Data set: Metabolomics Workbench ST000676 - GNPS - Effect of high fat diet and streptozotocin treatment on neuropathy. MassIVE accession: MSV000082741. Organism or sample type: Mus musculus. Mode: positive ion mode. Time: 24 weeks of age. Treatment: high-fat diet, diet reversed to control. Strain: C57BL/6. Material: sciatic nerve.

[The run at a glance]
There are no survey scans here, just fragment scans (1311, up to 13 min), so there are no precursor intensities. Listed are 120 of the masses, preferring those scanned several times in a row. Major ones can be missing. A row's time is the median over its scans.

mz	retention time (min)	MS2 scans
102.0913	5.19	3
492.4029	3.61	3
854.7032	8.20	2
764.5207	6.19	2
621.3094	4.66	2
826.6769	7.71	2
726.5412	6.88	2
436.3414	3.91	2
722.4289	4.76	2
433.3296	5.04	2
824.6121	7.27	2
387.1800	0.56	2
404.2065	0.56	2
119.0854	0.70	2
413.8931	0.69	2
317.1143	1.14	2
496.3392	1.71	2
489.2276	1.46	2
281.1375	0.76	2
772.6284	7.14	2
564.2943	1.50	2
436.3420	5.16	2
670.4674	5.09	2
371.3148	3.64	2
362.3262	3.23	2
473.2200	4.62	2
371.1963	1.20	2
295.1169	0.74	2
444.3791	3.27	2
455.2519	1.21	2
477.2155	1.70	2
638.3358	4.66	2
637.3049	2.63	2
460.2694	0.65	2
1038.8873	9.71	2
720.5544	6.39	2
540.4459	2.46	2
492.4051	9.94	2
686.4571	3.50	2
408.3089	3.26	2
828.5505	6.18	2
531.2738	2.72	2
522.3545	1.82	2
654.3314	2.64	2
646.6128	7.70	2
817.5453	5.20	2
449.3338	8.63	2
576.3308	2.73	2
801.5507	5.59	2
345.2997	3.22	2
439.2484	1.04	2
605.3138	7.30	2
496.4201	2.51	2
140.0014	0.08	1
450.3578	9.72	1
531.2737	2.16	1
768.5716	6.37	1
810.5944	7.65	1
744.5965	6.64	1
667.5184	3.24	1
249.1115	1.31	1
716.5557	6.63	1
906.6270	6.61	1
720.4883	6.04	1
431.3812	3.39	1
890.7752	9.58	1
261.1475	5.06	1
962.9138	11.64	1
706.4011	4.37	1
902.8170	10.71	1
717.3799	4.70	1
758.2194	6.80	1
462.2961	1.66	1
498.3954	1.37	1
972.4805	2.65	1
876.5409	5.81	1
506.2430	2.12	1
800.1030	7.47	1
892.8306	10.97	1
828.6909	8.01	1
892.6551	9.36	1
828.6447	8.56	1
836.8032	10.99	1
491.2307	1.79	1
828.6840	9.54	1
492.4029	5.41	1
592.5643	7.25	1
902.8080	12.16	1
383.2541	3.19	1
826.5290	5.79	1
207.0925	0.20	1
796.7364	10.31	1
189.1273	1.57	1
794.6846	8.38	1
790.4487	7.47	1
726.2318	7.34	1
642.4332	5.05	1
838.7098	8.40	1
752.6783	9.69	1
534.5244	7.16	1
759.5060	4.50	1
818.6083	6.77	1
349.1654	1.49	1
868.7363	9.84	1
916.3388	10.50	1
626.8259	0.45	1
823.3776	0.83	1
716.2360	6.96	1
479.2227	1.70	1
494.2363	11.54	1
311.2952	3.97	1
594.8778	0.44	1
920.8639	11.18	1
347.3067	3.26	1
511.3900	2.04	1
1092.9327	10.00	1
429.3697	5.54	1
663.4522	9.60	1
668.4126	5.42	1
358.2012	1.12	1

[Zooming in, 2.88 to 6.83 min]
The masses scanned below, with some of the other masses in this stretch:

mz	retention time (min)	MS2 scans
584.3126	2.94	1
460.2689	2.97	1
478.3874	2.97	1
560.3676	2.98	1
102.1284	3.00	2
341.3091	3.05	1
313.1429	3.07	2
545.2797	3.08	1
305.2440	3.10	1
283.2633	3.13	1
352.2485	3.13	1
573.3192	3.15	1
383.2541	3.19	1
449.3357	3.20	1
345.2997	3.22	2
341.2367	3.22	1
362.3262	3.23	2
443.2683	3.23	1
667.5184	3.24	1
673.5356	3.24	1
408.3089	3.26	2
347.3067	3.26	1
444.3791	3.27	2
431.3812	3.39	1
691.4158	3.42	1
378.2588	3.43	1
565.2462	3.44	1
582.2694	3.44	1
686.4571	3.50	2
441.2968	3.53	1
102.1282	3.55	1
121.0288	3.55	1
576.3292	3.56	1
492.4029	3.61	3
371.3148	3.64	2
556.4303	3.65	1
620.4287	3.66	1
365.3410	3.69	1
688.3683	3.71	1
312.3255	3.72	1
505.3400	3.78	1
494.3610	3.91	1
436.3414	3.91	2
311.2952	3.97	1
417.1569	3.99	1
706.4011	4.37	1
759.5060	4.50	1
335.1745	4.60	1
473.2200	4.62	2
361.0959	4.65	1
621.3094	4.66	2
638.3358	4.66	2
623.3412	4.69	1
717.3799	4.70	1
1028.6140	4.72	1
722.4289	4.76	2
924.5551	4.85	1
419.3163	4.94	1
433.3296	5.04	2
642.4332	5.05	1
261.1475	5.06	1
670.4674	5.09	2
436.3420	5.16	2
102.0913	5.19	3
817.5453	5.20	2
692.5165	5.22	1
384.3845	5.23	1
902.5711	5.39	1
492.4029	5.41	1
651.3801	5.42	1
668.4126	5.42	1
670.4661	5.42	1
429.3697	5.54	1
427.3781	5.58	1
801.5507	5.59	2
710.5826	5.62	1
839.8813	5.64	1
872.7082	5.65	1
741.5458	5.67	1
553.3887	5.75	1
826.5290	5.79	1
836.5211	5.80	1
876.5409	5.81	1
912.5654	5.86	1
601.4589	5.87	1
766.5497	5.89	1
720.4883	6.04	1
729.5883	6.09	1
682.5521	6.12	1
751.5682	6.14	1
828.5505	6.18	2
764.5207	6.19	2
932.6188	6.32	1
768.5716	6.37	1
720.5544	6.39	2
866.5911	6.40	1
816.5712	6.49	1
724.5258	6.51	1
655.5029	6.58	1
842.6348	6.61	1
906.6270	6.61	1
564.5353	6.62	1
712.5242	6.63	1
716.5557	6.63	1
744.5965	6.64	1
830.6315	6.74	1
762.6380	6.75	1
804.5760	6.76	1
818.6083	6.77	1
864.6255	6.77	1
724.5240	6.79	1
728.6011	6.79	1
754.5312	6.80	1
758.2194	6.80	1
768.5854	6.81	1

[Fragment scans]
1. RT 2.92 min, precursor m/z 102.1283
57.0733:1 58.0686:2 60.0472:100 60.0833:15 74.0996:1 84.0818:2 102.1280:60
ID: Tentative composition C6H16N+.

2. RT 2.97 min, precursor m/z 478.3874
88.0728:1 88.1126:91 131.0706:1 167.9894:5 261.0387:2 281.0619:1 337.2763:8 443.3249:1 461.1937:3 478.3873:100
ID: The ion is C29H52NO4+. A better scan would help confirm this.
Peak formulas, by exact mass:
  88.1126 C5H14N+
  478.3873 precursor

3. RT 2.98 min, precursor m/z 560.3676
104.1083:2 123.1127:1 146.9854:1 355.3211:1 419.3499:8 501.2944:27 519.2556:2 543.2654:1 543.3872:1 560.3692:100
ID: Likely the lipid LPC 19:0 (C27H56NO7P, [M+Na]+).
Peak formulas, by exact mass:
  355.3211 C22H43O3+
  419.3499 C25H48NaO3+
  501.2944 C24H47NaO7P+ (loss of C3H9N)
  560.3692 precursor

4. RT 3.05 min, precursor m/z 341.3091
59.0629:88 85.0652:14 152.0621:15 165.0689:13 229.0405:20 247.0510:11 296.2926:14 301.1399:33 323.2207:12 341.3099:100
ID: Fragments with one fitting formula: 85.0652 C5H9O+. No formula scored well. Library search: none.

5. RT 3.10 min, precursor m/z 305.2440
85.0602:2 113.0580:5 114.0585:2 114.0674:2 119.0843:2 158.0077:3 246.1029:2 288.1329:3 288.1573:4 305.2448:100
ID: The ion is C18H34NaO2+. Another ion of the same compound would help confirm this.

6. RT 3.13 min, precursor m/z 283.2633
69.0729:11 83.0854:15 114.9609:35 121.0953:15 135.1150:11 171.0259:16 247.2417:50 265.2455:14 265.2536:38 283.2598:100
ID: Losses from the precursor: H2O to 265.2536, 2 H2O to 247.2417. Fragments with one fitting formula: 83.0854 C6H11+. No formula scored well. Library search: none.

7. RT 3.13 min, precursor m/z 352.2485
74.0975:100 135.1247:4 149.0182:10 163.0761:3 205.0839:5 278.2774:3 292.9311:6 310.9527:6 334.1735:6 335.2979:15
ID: The ion is C20H34NO4+. A better scan would help confirm this.

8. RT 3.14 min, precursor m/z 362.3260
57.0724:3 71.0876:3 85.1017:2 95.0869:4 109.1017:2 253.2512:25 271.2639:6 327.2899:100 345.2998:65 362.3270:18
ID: Likely the lipid MG 17:0 (C20H40O4, [M+NH4]+).
Peak formulas, by exact mass:
  253.2512 C17H33O+
  271.2639 C17H35O2+ (loss of C3H9NO2)
  327.2899 C20H39O3+ (loss of H2O + NH3)
  345.2998 C20H41O4+ (loss of NH3)
  362.3270 precursor

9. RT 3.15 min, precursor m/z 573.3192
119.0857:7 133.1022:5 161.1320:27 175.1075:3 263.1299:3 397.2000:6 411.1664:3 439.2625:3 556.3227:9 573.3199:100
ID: Fragments with one fitting formula: 161.1320 C12H17+, 133.1022 C10H13+, 119.0857 C9H11+. No formula scored well. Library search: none.

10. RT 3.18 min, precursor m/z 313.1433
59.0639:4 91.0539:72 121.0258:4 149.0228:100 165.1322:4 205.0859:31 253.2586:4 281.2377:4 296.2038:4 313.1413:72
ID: Tentative formulas, best first: C19H21O4+, score 0.71. The first would be C19H20O4 as [M+H]+. Assuming C19H21O4+: fragments: 205.0859 C12H13O3+, 149.0228 C8H5O3+, 91.0539 C7H7+. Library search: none.

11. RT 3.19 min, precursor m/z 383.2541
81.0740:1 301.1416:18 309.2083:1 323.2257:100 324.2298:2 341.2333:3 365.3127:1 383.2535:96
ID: Elutes with scan 8, and the two masses fit one molecule, C20H40O4, as [M+NH4]+ there and [M+K]+ here. So this ion is probably C20H40KO4+.

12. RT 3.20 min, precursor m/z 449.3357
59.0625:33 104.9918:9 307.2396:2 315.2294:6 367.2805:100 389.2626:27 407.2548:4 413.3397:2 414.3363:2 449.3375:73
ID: The ion is C26H45N2O4+. Another ion of the same compound would help confirm this. Much of the strong signal is not assigned to this ion.

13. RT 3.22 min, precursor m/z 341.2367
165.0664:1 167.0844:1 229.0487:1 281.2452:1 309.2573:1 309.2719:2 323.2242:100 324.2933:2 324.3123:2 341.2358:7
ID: Likely calcium adduct ion: CaC18H37O3+.

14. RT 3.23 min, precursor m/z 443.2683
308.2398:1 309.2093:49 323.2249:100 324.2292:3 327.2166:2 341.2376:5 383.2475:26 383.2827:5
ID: Losses from the precursor: C2H4O2 to 383.2475. Tentative formulas, best first: C21H39N4O4S+, score 0.12. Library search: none.

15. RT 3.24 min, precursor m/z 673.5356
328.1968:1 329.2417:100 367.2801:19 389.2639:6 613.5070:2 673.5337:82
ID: Tentative formulas, best first: C37H73N2O8+, score 0.11. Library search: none.

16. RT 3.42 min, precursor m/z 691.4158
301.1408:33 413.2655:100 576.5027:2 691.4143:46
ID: The ion is C40H60NaO8+.
Peak formulas, by exact mass:
  301.1408 C16H22NaO4+
  413.2655 C24H38NaO4+
  691.4143 precursor

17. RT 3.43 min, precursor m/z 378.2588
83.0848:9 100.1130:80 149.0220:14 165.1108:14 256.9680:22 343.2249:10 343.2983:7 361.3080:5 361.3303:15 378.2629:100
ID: Fragments with one fitting formula: 100.1130 C6H14N+, 83.0848 C6H11+. Tentative formulas, best first: C17H36N3O6+, score 0.09. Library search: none.

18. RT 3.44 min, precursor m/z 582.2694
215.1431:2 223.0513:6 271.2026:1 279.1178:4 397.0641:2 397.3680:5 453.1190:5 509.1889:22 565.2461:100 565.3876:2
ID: Tentative composition C29H46NO7P2+.
Peak formulas, by exact mass:
  223.0513 C11H12O3P+
  279.1178 C22H15+
  565.2461 C29H43O7P2+ (loss of NH3)

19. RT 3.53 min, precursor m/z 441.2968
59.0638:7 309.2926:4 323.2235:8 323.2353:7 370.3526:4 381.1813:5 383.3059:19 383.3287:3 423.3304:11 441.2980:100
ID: The ion is C26H42NaO4+. Another ion of the same compound would help confirm this.

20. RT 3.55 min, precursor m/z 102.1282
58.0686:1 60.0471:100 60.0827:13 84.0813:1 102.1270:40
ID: Tentative composition C6H16N+. Much of the strong signal is not assigned to this ion.

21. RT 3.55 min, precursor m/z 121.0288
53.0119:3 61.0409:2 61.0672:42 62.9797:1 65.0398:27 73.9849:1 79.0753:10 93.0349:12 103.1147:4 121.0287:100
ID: Tentative composition C7H5O2+. A better scan would help confirm this.

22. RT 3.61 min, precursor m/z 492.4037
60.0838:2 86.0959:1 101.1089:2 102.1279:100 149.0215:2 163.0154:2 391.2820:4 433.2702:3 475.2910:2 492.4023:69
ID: Tentative composition C30H54NO4+.
Peak formulas, by exact mass:
  391.2820 C24H39O4+
  492.4023 precursor

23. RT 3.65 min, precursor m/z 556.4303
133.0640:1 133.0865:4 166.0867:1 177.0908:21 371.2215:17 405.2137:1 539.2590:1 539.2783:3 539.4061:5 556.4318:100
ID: Formula only (level 4): C33H59NO4, [M+Na]+.
Peak formulas, by exact mass:
  133.0640 C9H9O+
  166.0867 C9H12NO2+
  177.0908 C11H13O2+
  371.2215 C21H32NaO4+
  539.4061 C33H56NaO4+ (loss of NH3)
  556.4318 precursor

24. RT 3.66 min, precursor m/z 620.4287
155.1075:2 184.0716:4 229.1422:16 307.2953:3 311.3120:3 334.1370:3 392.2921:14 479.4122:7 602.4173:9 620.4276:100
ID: Tentative composition C32H63NO8P+. Class: Glycerophospholipids.
Peak formulas, by exact mass:
  155.1075 C9H15O2+
  229.1422 C12H21O4+
  392.2921 C20H43NO4P+
  479.4122 C30H55O4+
  602.4173 C32H61NO7P+ (loss of H2O)
  620.4276 precursor

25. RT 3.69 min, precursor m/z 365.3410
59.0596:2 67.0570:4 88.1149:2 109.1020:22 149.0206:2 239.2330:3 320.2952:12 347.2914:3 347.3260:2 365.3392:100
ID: Tentative composition C24H45O2+. A better scan would help confirm this.

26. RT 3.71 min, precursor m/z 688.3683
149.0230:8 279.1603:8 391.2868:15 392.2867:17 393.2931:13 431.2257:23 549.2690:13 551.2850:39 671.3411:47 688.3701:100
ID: Losses from the precursor: NH3 to 671.3411. No formula scored well. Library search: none.

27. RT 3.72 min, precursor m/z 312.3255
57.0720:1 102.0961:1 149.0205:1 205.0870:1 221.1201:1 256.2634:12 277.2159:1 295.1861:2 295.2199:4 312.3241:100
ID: Tentative composition C20H42NO+. A better scan would help confirm this.
Structure candidates for C20H41NO [M+H]+, most likely first:
  0.08 N-butylhexadecanamide, CCCCCCCCCCCCCCCC(=O)NCCCC
  0.06 Palmitamide, N-isobutyl-, CCCCCCCCCCCCCCCC(=O)NCC(C)C
  0.86 not listed
Peak formulas, by exact mass:
  256.2634 C16H34NO+ (loss of C4H8)
  312.3241 precursor

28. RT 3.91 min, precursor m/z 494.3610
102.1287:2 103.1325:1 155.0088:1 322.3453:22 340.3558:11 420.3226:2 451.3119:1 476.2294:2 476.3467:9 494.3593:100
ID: [M+H]+ of LPE O-20:1, C25H52NO6P.
Peak formulas, by exact mass:
  102.1287 C6H16N+
  322.3453 C22H44N+
  340.3558 C22H46NO+
  420.3226 C22H47NO4P+ (loss of C3H6O2)
  494.3593 precursor

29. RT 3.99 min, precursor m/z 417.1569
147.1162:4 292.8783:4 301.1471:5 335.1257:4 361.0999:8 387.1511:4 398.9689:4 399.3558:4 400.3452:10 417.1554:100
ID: Fragments with one fitting formula: 147.1162 C11H15+. No formula scored well. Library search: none.

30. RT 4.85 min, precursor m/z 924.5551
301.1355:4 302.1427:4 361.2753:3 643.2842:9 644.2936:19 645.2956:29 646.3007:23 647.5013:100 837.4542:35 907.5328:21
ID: Formula only (level 4): ion C49H83NO13P+; adduct uncertain.
Peak formulas, by exact mass:
  643.2842 C31H48O12P+
  644.2936 C31H49O12P+•
  646.3007 C30H49NO12P+
  837.4542 C44H70O13P+ (loss of C5H13N)
  907.5328 C49H80O13P+ (loss of NH3)

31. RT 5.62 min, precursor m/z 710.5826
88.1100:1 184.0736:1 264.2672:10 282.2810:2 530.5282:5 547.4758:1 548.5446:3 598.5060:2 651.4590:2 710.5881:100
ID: Tentative formulas, best first: C42H81NO5P+, score 0.15. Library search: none.

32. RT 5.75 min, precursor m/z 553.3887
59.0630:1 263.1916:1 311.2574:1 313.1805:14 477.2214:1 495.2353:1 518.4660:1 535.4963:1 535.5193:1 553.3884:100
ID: Tentative formulas, best first: C35H53O5+, score 0.14. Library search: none.

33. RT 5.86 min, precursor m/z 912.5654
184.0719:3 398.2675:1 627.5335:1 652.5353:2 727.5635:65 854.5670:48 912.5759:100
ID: The ion is C52H83NO10P+.

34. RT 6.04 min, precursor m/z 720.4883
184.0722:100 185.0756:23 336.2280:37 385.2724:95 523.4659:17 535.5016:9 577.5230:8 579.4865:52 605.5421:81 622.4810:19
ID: The ion is C41H71NO7P+.
Peak formulas, by exact mass:
  184.0722 C5H15NO4P+
  336.2280 C16H35NO4P+

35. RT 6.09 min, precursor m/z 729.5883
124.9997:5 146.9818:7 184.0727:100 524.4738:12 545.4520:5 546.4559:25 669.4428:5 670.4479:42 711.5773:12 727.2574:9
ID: [M+H]+ of SM 36:2;O2, C41H81N2O6P.
Peak formulas, by exact mass:
  124.9997 C2H6O4P+
  184.0727 C5H15NO4P+
  711.5773 C41H80N2O5P+ (loss of H2O)

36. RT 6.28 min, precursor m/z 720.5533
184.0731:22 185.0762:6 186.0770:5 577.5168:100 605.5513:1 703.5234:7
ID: The ion is C39H79NO8P+.
Peak formulas, by exact mass:
  184.0731 C5H15NO4P+
  577.5168 C37H69O4+
  703.5234 C39H76O8P+ (loss of NH3)

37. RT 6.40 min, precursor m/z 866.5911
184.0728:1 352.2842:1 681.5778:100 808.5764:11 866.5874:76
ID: The ion is C48H85NO10P+.

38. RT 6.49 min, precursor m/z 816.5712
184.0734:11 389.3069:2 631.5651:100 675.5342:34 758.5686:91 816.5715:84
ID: Lipid: PS 38:2 (C44H82NO10P, [M+H]+).
Peak formulas, by exact mass:
  631.5651 C41H75O4+
  675.5342 C38H76O7P+
  758.5686 C42H81NO8P+ (loss of C2H2O2)
  816.5715 precursor

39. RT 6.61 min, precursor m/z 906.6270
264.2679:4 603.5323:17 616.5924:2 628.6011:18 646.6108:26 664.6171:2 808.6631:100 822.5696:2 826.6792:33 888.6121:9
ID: The ion is C48H92NO12S+.

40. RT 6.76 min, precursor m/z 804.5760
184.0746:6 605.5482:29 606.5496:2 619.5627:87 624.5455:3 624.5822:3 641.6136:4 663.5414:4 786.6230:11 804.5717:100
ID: PS 37:1, C43H82NO10P, [M+H]+; phosphatidylserine by its class-specific fragments.
Peak formulas, by exact mass:
  605.5482 C39H73O4+
  619.5627 C40H75O4+
  804.5717 precursor

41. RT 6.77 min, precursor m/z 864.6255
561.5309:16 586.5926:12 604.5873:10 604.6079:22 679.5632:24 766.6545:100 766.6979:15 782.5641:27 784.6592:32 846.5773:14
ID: C46H90NO11S+; most likely C46H89NO11S as [M+H]+. No structure assigned.
Peak formulas, by exact mass:
  586.5926 C40H76NO+
  604.5873 C40H78NS+
  679.5632 C45H75O4+
  766.6545 C46H88NO7+ (loss of H2O4S)
  782.5641 C44H80NO8S+

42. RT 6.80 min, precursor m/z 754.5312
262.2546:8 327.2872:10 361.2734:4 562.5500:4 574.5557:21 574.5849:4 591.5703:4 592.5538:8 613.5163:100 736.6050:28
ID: C42H77NO8P+; most likely C42H76NO8P as [M+H]+. No structure assigned. Class: Glycerophospholipids.
Peak formulas, by exact mass:
  574.5557 C38H72NO2+
  591.5703 C39H75O3+
  613.5163 C40H69O4+

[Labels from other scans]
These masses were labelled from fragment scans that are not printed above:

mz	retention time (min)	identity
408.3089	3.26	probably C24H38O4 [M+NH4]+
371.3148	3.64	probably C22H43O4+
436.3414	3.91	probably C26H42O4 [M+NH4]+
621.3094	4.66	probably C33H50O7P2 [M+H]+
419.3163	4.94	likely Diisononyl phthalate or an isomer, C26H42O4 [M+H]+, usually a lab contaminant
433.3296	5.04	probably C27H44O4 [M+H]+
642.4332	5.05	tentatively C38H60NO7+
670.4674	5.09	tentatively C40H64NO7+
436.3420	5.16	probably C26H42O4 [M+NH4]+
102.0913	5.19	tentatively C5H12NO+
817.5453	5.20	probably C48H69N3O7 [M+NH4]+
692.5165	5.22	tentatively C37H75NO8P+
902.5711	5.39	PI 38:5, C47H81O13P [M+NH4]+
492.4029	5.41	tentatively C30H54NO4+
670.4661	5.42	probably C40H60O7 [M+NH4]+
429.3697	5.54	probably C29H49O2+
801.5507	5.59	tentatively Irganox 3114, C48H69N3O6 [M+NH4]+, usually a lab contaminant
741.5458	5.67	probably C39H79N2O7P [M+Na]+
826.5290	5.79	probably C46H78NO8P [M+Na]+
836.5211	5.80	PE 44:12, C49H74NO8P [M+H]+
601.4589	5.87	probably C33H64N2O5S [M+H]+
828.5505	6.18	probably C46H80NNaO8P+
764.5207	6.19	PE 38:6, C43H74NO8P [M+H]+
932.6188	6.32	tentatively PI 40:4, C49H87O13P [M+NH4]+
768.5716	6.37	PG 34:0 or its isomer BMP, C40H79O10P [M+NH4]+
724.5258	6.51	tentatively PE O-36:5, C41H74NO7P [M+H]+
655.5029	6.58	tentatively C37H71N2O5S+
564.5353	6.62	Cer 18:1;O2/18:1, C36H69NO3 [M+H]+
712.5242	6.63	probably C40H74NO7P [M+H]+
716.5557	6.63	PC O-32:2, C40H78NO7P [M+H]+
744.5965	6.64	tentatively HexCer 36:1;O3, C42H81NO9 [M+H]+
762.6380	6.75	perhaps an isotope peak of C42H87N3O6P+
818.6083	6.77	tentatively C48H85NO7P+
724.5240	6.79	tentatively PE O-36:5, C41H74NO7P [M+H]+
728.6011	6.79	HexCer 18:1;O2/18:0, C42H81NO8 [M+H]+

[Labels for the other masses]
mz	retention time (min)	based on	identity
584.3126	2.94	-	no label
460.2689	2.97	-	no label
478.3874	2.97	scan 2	probably C29H52NO4+
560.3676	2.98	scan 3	likely LPC 19:0, C27H56NO7P [M+Na]+
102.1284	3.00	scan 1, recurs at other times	tentatively C6H16N+ (perhaps background, or a peak's tail)
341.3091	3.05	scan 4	no label
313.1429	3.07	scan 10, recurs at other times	no label (perhaps background, or a peak's tail)
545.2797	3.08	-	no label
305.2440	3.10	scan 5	probably C18H34NaO2+
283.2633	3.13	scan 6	no label
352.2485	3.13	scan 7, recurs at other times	probably C20H34NO4+ (perhaps background, or a peak's tail)
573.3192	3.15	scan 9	no label
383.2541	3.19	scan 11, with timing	probably [M+K]+ of the molecule that gives 362.3262 (likely MG 17:0)
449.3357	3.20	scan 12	probably C26H45N2O4+ (the spectrum may be mixed)
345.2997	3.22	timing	probably [M+H]+ of the molecule that gives 362.3262 (likely MG 17:0)
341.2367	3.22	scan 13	probably a calcium adduct ion
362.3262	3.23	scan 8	likely MG 17:0, C20H40O4 [M+NH4]+
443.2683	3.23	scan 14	no label
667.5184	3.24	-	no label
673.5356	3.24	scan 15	no label
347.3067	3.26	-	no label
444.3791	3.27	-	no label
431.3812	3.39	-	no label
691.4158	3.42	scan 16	C40H60NaO8+
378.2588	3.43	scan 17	no label
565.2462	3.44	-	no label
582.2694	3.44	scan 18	tentatively C29H46NO7P2+
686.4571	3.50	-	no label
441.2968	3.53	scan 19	probably C26H42NaO4+
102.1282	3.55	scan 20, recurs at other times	tentatively C6H16N+ (the spectrum may be mixed) (perhaps background, or a peak's tail)
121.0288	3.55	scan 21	tentatively C7H5O2+
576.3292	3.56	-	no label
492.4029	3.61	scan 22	tentatively C30H54NO4+
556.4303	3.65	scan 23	probably C33H59NO4 [M+Na]+
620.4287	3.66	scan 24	tentatively C32H63NO8P+
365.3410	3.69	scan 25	tentatively C24H45O2+
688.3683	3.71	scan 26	no label
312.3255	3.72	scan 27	tentatively C20H42NO+
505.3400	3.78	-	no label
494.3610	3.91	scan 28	LPE O-20:1, C25H52NO6P [M+H]+
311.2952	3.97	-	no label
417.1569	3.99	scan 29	no label
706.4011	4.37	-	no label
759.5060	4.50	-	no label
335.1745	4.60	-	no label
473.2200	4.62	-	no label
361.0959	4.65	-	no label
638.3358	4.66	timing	probably [M+NH4]+ of the molecule that gives 621.3094 (C33H50O7P2)
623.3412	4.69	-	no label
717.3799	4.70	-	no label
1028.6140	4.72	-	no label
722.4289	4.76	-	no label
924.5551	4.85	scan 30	C49H83NO13P+
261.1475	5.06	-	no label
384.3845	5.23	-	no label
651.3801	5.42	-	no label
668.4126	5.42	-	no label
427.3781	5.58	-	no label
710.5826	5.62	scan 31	no label
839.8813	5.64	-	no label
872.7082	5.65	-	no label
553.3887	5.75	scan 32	no label
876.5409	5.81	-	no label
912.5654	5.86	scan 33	probably C52H83NO10P+
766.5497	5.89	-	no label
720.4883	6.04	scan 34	C41H71NO7P+
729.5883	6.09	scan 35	SM 36:2;O2, C41H81N2O6P [M+H]+
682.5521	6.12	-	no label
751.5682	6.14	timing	probably [M+Na]+ of the molecule that gives 729.5883 (SM 36:2;O2)
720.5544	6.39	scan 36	C39H79NO8P+
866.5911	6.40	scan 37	probably C48H85NO10P+
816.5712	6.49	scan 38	PS 38:2, C44H82NO10P [M+H]+
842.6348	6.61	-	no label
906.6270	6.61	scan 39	probably C48H92NO12S+
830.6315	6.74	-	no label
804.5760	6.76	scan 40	PS 37:1, C43H82NO10P [M+H]+
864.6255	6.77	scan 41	probably C46H89NO11S [M+H]+
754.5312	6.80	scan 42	probably C42H76NO8P [M+H]+
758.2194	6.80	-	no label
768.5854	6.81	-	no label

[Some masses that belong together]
- At 3.23 min, 3 masses probably come from one molecule, likely MG 17:0 (C20H40O4): 362.3262 [M+NH4]+, 345.2997 [M+H]+ and 383.2541 [M+K]+.
- At 4.66 min, 2 masses probably come from one molecule, C33H50O7P2: 621.3094 [M+H]+ and 638.3358 [M+NH4]+.
- At 6.09 min, 2 masses probably come from one molecule, SM 36:2;O2 (C41H81N2O6P): 729.5883 [M+H]+ and 751.5682 [M+Na]+.